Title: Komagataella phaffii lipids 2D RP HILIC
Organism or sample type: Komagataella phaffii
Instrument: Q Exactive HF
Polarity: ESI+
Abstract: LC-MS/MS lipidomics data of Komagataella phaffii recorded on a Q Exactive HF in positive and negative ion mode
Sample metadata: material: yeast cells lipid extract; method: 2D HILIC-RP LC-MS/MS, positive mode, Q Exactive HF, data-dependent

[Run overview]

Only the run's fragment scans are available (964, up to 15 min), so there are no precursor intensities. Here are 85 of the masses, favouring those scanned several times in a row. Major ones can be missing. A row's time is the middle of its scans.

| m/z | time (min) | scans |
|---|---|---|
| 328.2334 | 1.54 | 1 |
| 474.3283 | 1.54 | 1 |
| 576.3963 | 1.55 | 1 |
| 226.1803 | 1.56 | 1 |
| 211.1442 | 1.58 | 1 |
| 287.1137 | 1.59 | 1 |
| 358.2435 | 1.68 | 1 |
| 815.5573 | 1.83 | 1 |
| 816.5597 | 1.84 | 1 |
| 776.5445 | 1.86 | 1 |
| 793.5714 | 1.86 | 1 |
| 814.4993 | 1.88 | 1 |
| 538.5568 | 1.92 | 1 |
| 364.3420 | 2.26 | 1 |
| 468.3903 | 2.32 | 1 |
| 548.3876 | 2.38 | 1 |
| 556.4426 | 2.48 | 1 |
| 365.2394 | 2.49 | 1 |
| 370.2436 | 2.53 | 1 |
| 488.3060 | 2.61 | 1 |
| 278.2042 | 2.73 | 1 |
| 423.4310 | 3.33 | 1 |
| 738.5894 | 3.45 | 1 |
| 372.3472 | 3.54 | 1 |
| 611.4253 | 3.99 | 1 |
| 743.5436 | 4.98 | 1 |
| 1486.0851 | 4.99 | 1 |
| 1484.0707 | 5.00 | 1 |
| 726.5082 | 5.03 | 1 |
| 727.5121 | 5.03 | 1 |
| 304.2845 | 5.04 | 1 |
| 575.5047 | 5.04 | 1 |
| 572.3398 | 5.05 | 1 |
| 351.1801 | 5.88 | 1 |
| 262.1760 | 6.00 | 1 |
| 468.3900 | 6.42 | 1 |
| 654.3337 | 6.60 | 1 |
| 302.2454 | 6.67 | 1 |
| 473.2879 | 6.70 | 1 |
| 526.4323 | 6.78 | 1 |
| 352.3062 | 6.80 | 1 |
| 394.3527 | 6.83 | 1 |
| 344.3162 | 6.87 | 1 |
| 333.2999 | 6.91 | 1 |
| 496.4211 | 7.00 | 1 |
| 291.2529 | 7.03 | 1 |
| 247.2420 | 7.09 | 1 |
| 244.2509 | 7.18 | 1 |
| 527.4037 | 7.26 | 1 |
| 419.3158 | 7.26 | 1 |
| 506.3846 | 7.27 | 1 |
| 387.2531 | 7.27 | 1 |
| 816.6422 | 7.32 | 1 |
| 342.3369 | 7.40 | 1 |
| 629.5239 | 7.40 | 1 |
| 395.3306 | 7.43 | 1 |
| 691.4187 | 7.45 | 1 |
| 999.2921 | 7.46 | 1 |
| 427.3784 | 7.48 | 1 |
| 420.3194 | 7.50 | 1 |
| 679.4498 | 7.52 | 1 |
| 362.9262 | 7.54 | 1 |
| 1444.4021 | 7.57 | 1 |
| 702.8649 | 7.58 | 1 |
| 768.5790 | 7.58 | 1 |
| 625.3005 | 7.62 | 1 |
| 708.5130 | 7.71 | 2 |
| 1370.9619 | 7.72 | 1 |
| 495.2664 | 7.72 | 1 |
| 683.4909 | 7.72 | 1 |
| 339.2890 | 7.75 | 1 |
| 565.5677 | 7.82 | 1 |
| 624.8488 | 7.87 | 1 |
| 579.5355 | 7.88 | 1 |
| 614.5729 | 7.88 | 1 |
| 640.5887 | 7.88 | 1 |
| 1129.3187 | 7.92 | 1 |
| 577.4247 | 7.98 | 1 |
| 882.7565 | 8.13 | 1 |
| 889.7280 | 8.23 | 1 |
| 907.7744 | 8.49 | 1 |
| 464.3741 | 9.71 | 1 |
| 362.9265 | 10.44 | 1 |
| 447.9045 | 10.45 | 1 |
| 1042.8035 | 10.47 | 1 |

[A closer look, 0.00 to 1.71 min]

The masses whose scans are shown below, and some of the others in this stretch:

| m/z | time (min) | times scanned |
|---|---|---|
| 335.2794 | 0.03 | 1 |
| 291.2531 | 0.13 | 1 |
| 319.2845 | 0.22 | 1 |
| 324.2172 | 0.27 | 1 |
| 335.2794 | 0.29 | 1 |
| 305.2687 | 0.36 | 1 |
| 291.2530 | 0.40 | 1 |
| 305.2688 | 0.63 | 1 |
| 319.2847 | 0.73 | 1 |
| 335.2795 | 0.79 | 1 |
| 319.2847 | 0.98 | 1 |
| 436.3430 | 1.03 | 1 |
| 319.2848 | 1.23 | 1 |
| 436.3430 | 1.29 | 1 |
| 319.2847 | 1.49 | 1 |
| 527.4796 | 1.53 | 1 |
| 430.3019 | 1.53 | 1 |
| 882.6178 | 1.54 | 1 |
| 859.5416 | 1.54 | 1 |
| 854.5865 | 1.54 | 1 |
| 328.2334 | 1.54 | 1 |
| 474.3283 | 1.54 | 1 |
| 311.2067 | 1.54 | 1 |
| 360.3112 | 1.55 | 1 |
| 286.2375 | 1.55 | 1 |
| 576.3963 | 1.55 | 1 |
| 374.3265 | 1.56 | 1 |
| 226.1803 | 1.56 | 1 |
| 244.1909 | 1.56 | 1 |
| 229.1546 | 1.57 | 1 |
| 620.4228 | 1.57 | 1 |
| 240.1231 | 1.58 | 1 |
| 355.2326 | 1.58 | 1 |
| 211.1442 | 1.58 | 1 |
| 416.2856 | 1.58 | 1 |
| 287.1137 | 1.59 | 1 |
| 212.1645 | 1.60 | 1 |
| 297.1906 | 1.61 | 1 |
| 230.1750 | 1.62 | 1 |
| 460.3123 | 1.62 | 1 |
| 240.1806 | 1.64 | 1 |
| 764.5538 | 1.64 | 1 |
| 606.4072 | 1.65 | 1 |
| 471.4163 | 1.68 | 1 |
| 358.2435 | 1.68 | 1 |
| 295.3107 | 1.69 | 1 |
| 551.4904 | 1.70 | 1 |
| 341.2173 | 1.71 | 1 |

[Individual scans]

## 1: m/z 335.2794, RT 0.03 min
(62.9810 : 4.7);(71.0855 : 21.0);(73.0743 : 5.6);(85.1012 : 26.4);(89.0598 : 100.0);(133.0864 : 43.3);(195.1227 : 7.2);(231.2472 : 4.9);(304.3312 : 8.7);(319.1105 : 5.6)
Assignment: Ion C18H39O5+, likely [M+H]+ of C18H38O5; structure open. Estimated probability 0.95.
Possible structures for C18H38O5 [M+H]+ (probability): 2-[2-[2-(2-decoxyethoxy)ethoxy]ethoxy]ethanol, CCCCCCCCCCOCCOCCOCCOCCO (53%) | something else (47%)
Annotated peaks: 195.1227 C8H19O5+ | 85.1012 C6H13+ | 71.0855 C5H11+

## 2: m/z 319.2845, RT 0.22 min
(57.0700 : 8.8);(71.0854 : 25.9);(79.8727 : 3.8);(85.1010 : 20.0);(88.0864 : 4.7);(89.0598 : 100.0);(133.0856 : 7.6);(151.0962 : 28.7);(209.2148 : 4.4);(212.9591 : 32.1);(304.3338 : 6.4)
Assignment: C18H38O4, seen as [M+H]+. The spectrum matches Triethylene Glycol Monododecyl Ether, CCCCCCCCCCCCOCCOCCOCCO (MSI level 2). The spectrum does not place double bonds or branches.
Annotated peaks: 151.0962 C6H15O4+ | 85.1010 C6H13+ | 71.0854 C5H11+ | 57.0700 C4H9+

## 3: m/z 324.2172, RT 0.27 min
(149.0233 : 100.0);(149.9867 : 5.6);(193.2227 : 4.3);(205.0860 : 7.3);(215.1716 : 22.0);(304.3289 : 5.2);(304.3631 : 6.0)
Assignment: Composition C18H30NO4+; not identified further. Estimated probability 0.99.
Annotated peaks: 149.0233 C8H5O3+

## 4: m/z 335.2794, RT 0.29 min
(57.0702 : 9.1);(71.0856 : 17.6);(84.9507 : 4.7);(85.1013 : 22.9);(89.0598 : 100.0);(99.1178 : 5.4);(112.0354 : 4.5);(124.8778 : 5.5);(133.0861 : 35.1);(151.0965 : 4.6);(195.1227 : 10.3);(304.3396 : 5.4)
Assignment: Ion C18H39O5+, likely [M+H]+ of C18H38O5; structure open. Estimated probability 0.97.
Possible structures for C18H38O5 [M+H]+ (probability): 2-[2-[2-(2-decoxyethoxy)ethoxy]ethoxy]ethanol, CCCCCCCCCCOCCOCCOCCOCCO (54%) | something else (46%)
Annotated peaks: 195.1227 C8H19O5+ | 151.0965 C6H15O4+ | 99.1178 C7H15+ | 85.1013 C6H13+ | 71.0856 C5H11+ | 57.0702 C4H9+

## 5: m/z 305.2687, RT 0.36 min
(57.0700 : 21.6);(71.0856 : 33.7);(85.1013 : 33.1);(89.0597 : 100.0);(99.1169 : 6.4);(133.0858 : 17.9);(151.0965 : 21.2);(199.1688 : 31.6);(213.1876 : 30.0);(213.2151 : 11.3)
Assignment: [M+H]+ of C17H36O4; a weak lead is 2-[2-(2-undecoxyethoxy)ethoxy]ethanol, CCCCCCCCCCCOCCOCCOCCO or something close to it. Estimated probability 0.52. Class: Organooxygen compounds.
Possible structures for C17H36O4 [M+H]+ (probability): 2-[2-(2-undecoxyethoxy)ethoxy]ethanol, CCCCCCCCCCCOCCOCCOCCO (50%) | 2-[2-[2-(2-methyldecoxy)ethoxy]ethoxy]ethanol, CCCCCCCCC(C)COCCOCCOCCO (4%) | something else (46%)
Annotated peaks: 151.0965 C6H15O4+ | 99.1169 C7H15+ | 85.1013 C6H13+ | 71.0856 C5H11+ | 57.0700 C4H9+

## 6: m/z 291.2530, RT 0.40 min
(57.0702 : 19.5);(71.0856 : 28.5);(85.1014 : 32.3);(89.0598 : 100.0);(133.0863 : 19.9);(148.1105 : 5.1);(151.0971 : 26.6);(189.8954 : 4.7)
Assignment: Ion C16H35O4+, likely [M+H]+ of C16H34O4; structure open. Estimated probability 0.98. Class: Organooxygen compounds.
Possible structures for C16H34O4 [M+H]+ (probability): 2-[2-(2-decoxyethoxy)ethoxy]ethanol, CCCCCCCCCCOCCOCCOCCO (57%) | something else (43%)
Annotated peaks: 151.0971 C6H15O4+ | 85.1014 C6H13+ | 71.0856 C5H11+ | 57.0702 C4H9+

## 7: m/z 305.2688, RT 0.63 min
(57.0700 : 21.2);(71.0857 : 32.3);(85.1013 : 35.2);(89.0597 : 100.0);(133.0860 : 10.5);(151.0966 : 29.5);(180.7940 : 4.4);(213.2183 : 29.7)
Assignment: Ion C17H37O4+, likely [M+H]+ of C17H36O4; structure open. Estimated probability 0.98. Class: Organooxygen compounds.
Possible structures for C17H36O4 [M+H]+ (probability): 2-[2-(2-undecoxyethoxy)ethoxy]ethanol, CCCCCCCCCCCOCCOCCOCCO (51%) | 2-[2-[2-(2-methyldecoxy)ethoxy]ethoxy]ethanol, CCCCCCCCC(C)COCCOCCOCCO (4%) | something else (45%)
Annotated peaks: 151.0966 C6H15O4+ | 85.1013 C6H13+ | 71.0857 C5H11+ | 57.0700 C4H9+

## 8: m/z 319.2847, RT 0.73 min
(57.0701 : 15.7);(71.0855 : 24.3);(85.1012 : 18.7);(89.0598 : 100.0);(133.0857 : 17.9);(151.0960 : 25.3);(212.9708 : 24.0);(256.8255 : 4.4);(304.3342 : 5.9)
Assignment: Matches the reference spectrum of Triethylene Glycol Monododecyl Ether. Formula C18H38O4, ion [M+H]+, structure CCCCCCCCCCCCOCCOCCOCCO. The spectrum does not place double bonds or branches.
Annotated peaks: 151.0960 C6H15O4+ | 85.1012 C6H13+ | 71.0855 C5H11+ | 57.0701 C4H9+

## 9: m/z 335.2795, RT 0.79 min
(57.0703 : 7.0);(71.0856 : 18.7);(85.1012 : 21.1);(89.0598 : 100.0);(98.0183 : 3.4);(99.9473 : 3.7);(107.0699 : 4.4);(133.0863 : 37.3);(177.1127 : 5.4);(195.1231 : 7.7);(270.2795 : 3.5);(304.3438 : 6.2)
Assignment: Ion C18H39O5+, likely [M+H]+ of C18H38O5; structure open. Estimated probability 0.98.
Possible structures for C18H38O5 [M+H]+ (probability): 2-[2-[2-(2-decoxyethoxy)ethoxy]ethoxy]ethanol, CCCCCCCCCCOCCOCCOCCOCCO (54%) | something else (46%)
Annotated peaks: 195.1231 C8H19O5+ | 107.0699 C4H11O3+ | 85.1012 C6H13+ | 71.0856 C5H11+ | 57.0703 C4H9+

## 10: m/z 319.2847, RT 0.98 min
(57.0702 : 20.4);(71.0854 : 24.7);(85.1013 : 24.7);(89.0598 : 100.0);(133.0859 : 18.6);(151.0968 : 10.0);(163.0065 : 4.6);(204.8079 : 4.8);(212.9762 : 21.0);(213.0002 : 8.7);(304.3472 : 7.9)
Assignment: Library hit: Triethylene Glycol Monododecyl Ether; C18H38O4; [M+H]+; CCCCCCCCCCCCOCCOCCOCCO. The spectrum does not place double bonds or branches.
Annotated peaks: 151.0968 C6H15O4+ | 85.1013 C6H13+ | 71.0854 C5H11+ | 57.0702 C4H9+

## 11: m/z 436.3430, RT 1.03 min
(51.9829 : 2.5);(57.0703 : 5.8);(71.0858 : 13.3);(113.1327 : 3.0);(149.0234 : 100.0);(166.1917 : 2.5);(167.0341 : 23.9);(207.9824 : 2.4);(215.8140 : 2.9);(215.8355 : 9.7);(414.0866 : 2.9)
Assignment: Ion C26H46NO4+, likely [M+NH4]+ of C26H42O4; structure open. Estimated probability 0.92.
Possible structures for C26H42O4 [M+NH4]+ (probability): Dinonyl phthalate, CCCCCCCCCOC(=O)c1ccccc1C(=O)OCCCCCCCCC (11%) | Octyl decyl phthalate, CCCCCCCCCCOC(=O)c1ccccc1C(=O)OCCCCCCCC (5%) | 1-O-heptyl 2-O-undecyl benzene-1,2-dicarboxylate, CCCCCCCCCCCOC(=O)c1ccccc1C(=O)OCCCCCCC (4%) | bis(2-ethylheptyl) benzene-1,2-dicarboxylate, CCCCCC(CC)COC(=O)c1ccccc1C(=O)OCC(CC)CCCCC (3%) | something else (77%)
Annotated peaks: 167.0341 C8H7O4+ | 149.0234 C8H5O3+ | 71.0858 C5H11+ | 57.0703 C4H9+

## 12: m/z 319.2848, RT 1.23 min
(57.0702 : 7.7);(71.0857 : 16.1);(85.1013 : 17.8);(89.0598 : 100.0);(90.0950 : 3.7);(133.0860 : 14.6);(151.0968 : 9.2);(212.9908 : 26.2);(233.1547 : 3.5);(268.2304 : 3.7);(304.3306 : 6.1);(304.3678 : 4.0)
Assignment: Formula C18H38O4, ion [M+H]+. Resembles Triethylene Glycol Monododecyl Ether (C(O)COCCOCCOCCCCCCCCCCCC) but not peak for peak; possibly an isomer. Chain isomers are possible.
Annotated peaks: 151.0968 C6H15O4+ | 85.1013 C6H13+ | 71.0857 C5H11+ | 57.0702 C4H9+

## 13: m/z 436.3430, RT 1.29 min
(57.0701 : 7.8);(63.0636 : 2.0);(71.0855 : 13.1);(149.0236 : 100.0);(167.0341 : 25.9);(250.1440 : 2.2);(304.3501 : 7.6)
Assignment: Ion C26H46NO4+, likely [M+NH4]+ of C26H42O4; structure open. Estimated probability 0.93. Class: Benzene and substituted derivatives.
Possible structures for C26H42O4 [M+NH4]+ (probability): Dinonyl phthalate, CCCCCCCCCOC(=O)c1ccccc1C(=O)OCCCCCCCCC (11%) | Octyl decyl phthalate, CCCCCCCCCCOC(=O)c1ccccc1C(=O)OCCCCCCCC (5%) | 1-O-heptyl 2-O-undecyl benzene-1,2-dicarboxylate, CCCCCCCCCCCOC(=O)c1ccccc1C(=O)OCCCCCCC (4%) | bis(2-ethylheptyl) benzene-1,2-dicarboxylate, CCCCCC(CC)COC(=O)c1ccccc1C(=O)OCC(CC)CCCCC (3%) | something else (77%)
Annotated peaks: 167.0341 C8H7O4+ | 149.0236 C8H5O3+ | 71.0855 C5H11+ | 57.0701 C4H9+

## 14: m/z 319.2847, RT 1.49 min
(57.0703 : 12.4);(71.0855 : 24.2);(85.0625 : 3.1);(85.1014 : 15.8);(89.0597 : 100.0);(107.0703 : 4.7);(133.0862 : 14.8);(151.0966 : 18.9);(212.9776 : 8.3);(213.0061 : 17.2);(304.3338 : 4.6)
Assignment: Triethylene Glycol Monododecyl Ether, C18H38O4, [M+H]+, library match (level 2). SMILES CCCCCCCCCCCCOCCOCCOCCO The spectrum does not place double bonds or branches.
Annotated peaks: 151.0966 C6H15O4+ | 107.0703 C4H11O3+ | 85.1014 C6H13+ | 71.0855 C5H11+ | 57.0703 C4H9+

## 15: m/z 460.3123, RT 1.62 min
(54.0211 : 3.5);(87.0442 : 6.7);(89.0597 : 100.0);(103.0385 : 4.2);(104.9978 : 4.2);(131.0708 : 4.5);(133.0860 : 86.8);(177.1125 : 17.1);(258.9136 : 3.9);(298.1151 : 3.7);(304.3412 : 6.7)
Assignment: [M+NH4]+ of C20H42O10; best candidate, uncertain: PEG-10EO, CCOCCOCCOCCOCCOCCOCCOCCOCCOCCO. Estimated probability 0.52. Class: Organooxygen compounds.
Possible structures for C20H42O10 [M+NH4]+ (probability): PEG-10EO, CCOCCOCCOCCOCCOCCOCCOCCOCCOCCO (52%) | something else (48%)
Annotated peaks: 177.1125 C8H17O4+ | 133.0860 C6H13O3+ | 131.0708 C6H11O3+ | 103.0385 C4H7O3+ | 89.0597 C4H9O2+ | 87.0442 C4H7O2+

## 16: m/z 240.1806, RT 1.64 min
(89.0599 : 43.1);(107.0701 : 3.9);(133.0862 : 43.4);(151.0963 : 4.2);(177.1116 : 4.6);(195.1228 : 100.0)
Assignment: Likely 3,6,9,12-Tetraoxatetradecan-1-ol, CCOCCOCCOCCOCCO (C10H22O5, [M+NH4]+). Estimated probability 0.73. Class: Organooxygen compounds.
Possible structures for C10H22O5 [M+NH4]+ (probability): 3,6,9,12-Tetraoxatetradecan-1-ol, CCOCCOCCOCCOCCO (73%) | something else (27%)
Annotated peaks: 195.1228 C8H19O5+ loss of C2H7N | 177.1116 C8H17O4+ | 151.0963 C6H15O4+ loss of C4H11NO | 89.0599 C4H9O2+

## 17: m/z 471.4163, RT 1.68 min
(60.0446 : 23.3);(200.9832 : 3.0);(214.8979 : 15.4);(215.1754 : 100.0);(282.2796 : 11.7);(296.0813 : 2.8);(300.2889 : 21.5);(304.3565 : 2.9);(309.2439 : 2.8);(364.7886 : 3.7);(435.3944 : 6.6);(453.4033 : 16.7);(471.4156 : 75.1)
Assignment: Ion formula probably C27H55N2O4+. Estimated probability 0.59.
Annotated peaks: 471.4156 precursor | 453.4033 C27H53N2O3+ loss of H2O | 435.3944 C27H51N2O2+ loss of 2 H2O | 300.2889 C18H38NO2+ | 282.2796 C18H36NO+ | 215.1754 C11H23N2O2+ | 60.0446 C2H6NO+

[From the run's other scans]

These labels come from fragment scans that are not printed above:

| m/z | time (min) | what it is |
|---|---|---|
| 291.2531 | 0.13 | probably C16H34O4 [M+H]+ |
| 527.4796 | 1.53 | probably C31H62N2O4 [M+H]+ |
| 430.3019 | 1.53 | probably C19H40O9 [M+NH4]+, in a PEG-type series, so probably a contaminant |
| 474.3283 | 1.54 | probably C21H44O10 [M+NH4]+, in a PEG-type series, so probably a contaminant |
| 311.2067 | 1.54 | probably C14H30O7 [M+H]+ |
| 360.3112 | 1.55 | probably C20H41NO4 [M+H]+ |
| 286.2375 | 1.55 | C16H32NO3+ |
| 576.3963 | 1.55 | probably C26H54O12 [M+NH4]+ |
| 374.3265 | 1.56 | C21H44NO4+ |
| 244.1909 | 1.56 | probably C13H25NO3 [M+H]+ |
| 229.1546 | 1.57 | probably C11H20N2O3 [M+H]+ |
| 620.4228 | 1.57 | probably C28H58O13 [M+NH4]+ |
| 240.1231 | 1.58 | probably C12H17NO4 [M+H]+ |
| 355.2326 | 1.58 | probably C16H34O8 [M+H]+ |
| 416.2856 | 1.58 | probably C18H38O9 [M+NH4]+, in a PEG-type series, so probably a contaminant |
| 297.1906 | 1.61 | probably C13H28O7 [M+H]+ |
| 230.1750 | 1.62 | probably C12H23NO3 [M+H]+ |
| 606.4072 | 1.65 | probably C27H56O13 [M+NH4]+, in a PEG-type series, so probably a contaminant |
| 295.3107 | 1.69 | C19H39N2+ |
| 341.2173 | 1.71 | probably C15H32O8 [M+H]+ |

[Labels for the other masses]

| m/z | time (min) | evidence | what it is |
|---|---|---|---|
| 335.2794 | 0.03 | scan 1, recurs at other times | probably C18H38O5 [M+H]+ (perhaps background, or a peak's tail) |
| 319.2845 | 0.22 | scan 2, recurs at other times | putatively Triethylene Glycol Monododecyl Ether or an isomer, C18H38O4 [M+H]+, usually a lab contaminant (perhaps background, or a peak's tail) |
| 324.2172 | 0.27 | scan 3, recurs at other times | C18H30NO4+ (perhaps background, or a peak's tail) |
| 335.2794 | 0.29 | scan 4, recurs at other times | probably C18H38O5 [M+H]+ (perhaps background, or a peak's tail) |
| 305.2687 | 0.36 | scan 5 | tentatively 2-[2-(2-undecoxyethoxy)ethoxy]ethanol or an isomer, C17H36O4 [M+H]+, usually a lab contaminant |
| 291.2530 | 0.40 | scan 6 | probably C16H34O4 [M+H]+ |
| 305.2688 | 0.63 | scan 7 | probably C17H36O4 [M+H]+ |
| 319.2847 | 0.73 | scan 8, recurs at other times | putatively Triethylene Glycol Monododecyl Ether or an isomer, C18H38O4 [M+H]+, usually a lab contaminant (perhaps background, or a peak's tail) |
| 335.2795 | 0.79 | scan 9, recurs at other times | probably C18H38O5 [M+H]+ (perhaps background, or a peak's tail) |
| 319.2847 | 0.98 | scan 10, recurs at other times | putatively Triethylene Glycol Monododecyl Ether or an isomer, C18H38O4 [M+H]+, usually a lab contaminant (perhaps background, or a peak's tail) |
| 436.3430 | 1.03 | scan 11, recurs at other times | probably C26H42O4 [M+NH4]+ (perhaps background, or a peak's tail) |
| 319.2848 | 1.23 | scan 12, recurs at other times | tentatively Triethylene Glycol Monododecyl Ether or an isomer, C18H38O4 [M+H]+, usually a lab contaminant (perhaps background, or a peak's tail) |
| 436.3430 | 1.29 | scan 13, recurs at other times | probably C26H42O4 [M+NH4]+ (perhaps background, or a peak's tail) |
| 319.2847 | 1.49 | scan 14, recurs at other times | putatively Triethylene Glycol Monododecyl Ether or an isomer, C18H38O4 [M+H]+, usually a lab contaminant (perhaps background, or a peak's tail) |
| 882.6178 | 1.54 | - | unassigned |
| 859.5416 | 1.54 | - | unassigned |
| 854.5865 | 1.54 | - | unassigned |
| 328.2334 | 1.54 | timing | probably [M+NH4]+ of the molecule that gives 311.2067 (C14H30O7) |
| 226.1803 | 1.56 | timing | probably [M+H-H2O]+ of the molecule that gives 244.1909 (C13H25NO3) |
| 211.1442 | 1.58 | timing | probably [M+H-H2O]+ of the molecule that gives 229.1546 (C11H20N2O3) |
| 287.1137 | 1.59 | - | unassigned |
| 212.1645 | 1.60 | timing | probably [M+H-H2O]+ of the molecule that gives 230.1750 (C12H23NO3) |
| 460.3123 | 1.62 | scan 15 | tentatively PEG-10EO, C20H42O10 [M+NH4]+, usually a lab contaminant |
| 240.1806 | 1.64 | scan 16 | likely 3,6,9,12-Tetraoxatetradecan-1-ol, C10H22O5 [M+NH4]+, usually a lab contaminant |
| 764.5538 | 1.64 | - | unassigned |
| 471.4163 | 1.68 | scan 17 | tentatively C27H55N2O4+ |
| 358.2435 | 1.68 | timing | probably [M+NH4]+ of the molecule that gives 341.2173 (C15H32O8) |
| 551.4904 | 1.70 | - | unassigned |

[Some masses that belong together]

- At 1.54 min, 2 masses probably come from one molecule, C14H30O7: 311.2067 [M+H]+ and 328.2334 [M+NH4]+.
- At 1.56 min, 2 masses probably come from one molecule, C13H25NO3: 244.1909 [M+H]+ and 226.1803 [M+H-H2O]+.
- At 1.57 min, 2 masses probably come from one molecule, C11H20N2O3: 229.1546 [M+H]+ and 211.1442 [M+H-H2O]+.
- At 1.62 min, 2 masses probably come from one molecule, C12H23NO3: 230.1750 [M+H]+ and 212.1645 [M+H-H2O]+.
- At 1.71 min, 2 masses probably come from one molecule, C15H32O8: 341.2173 [M+H]+ and 358.2435 [M+NH4]+.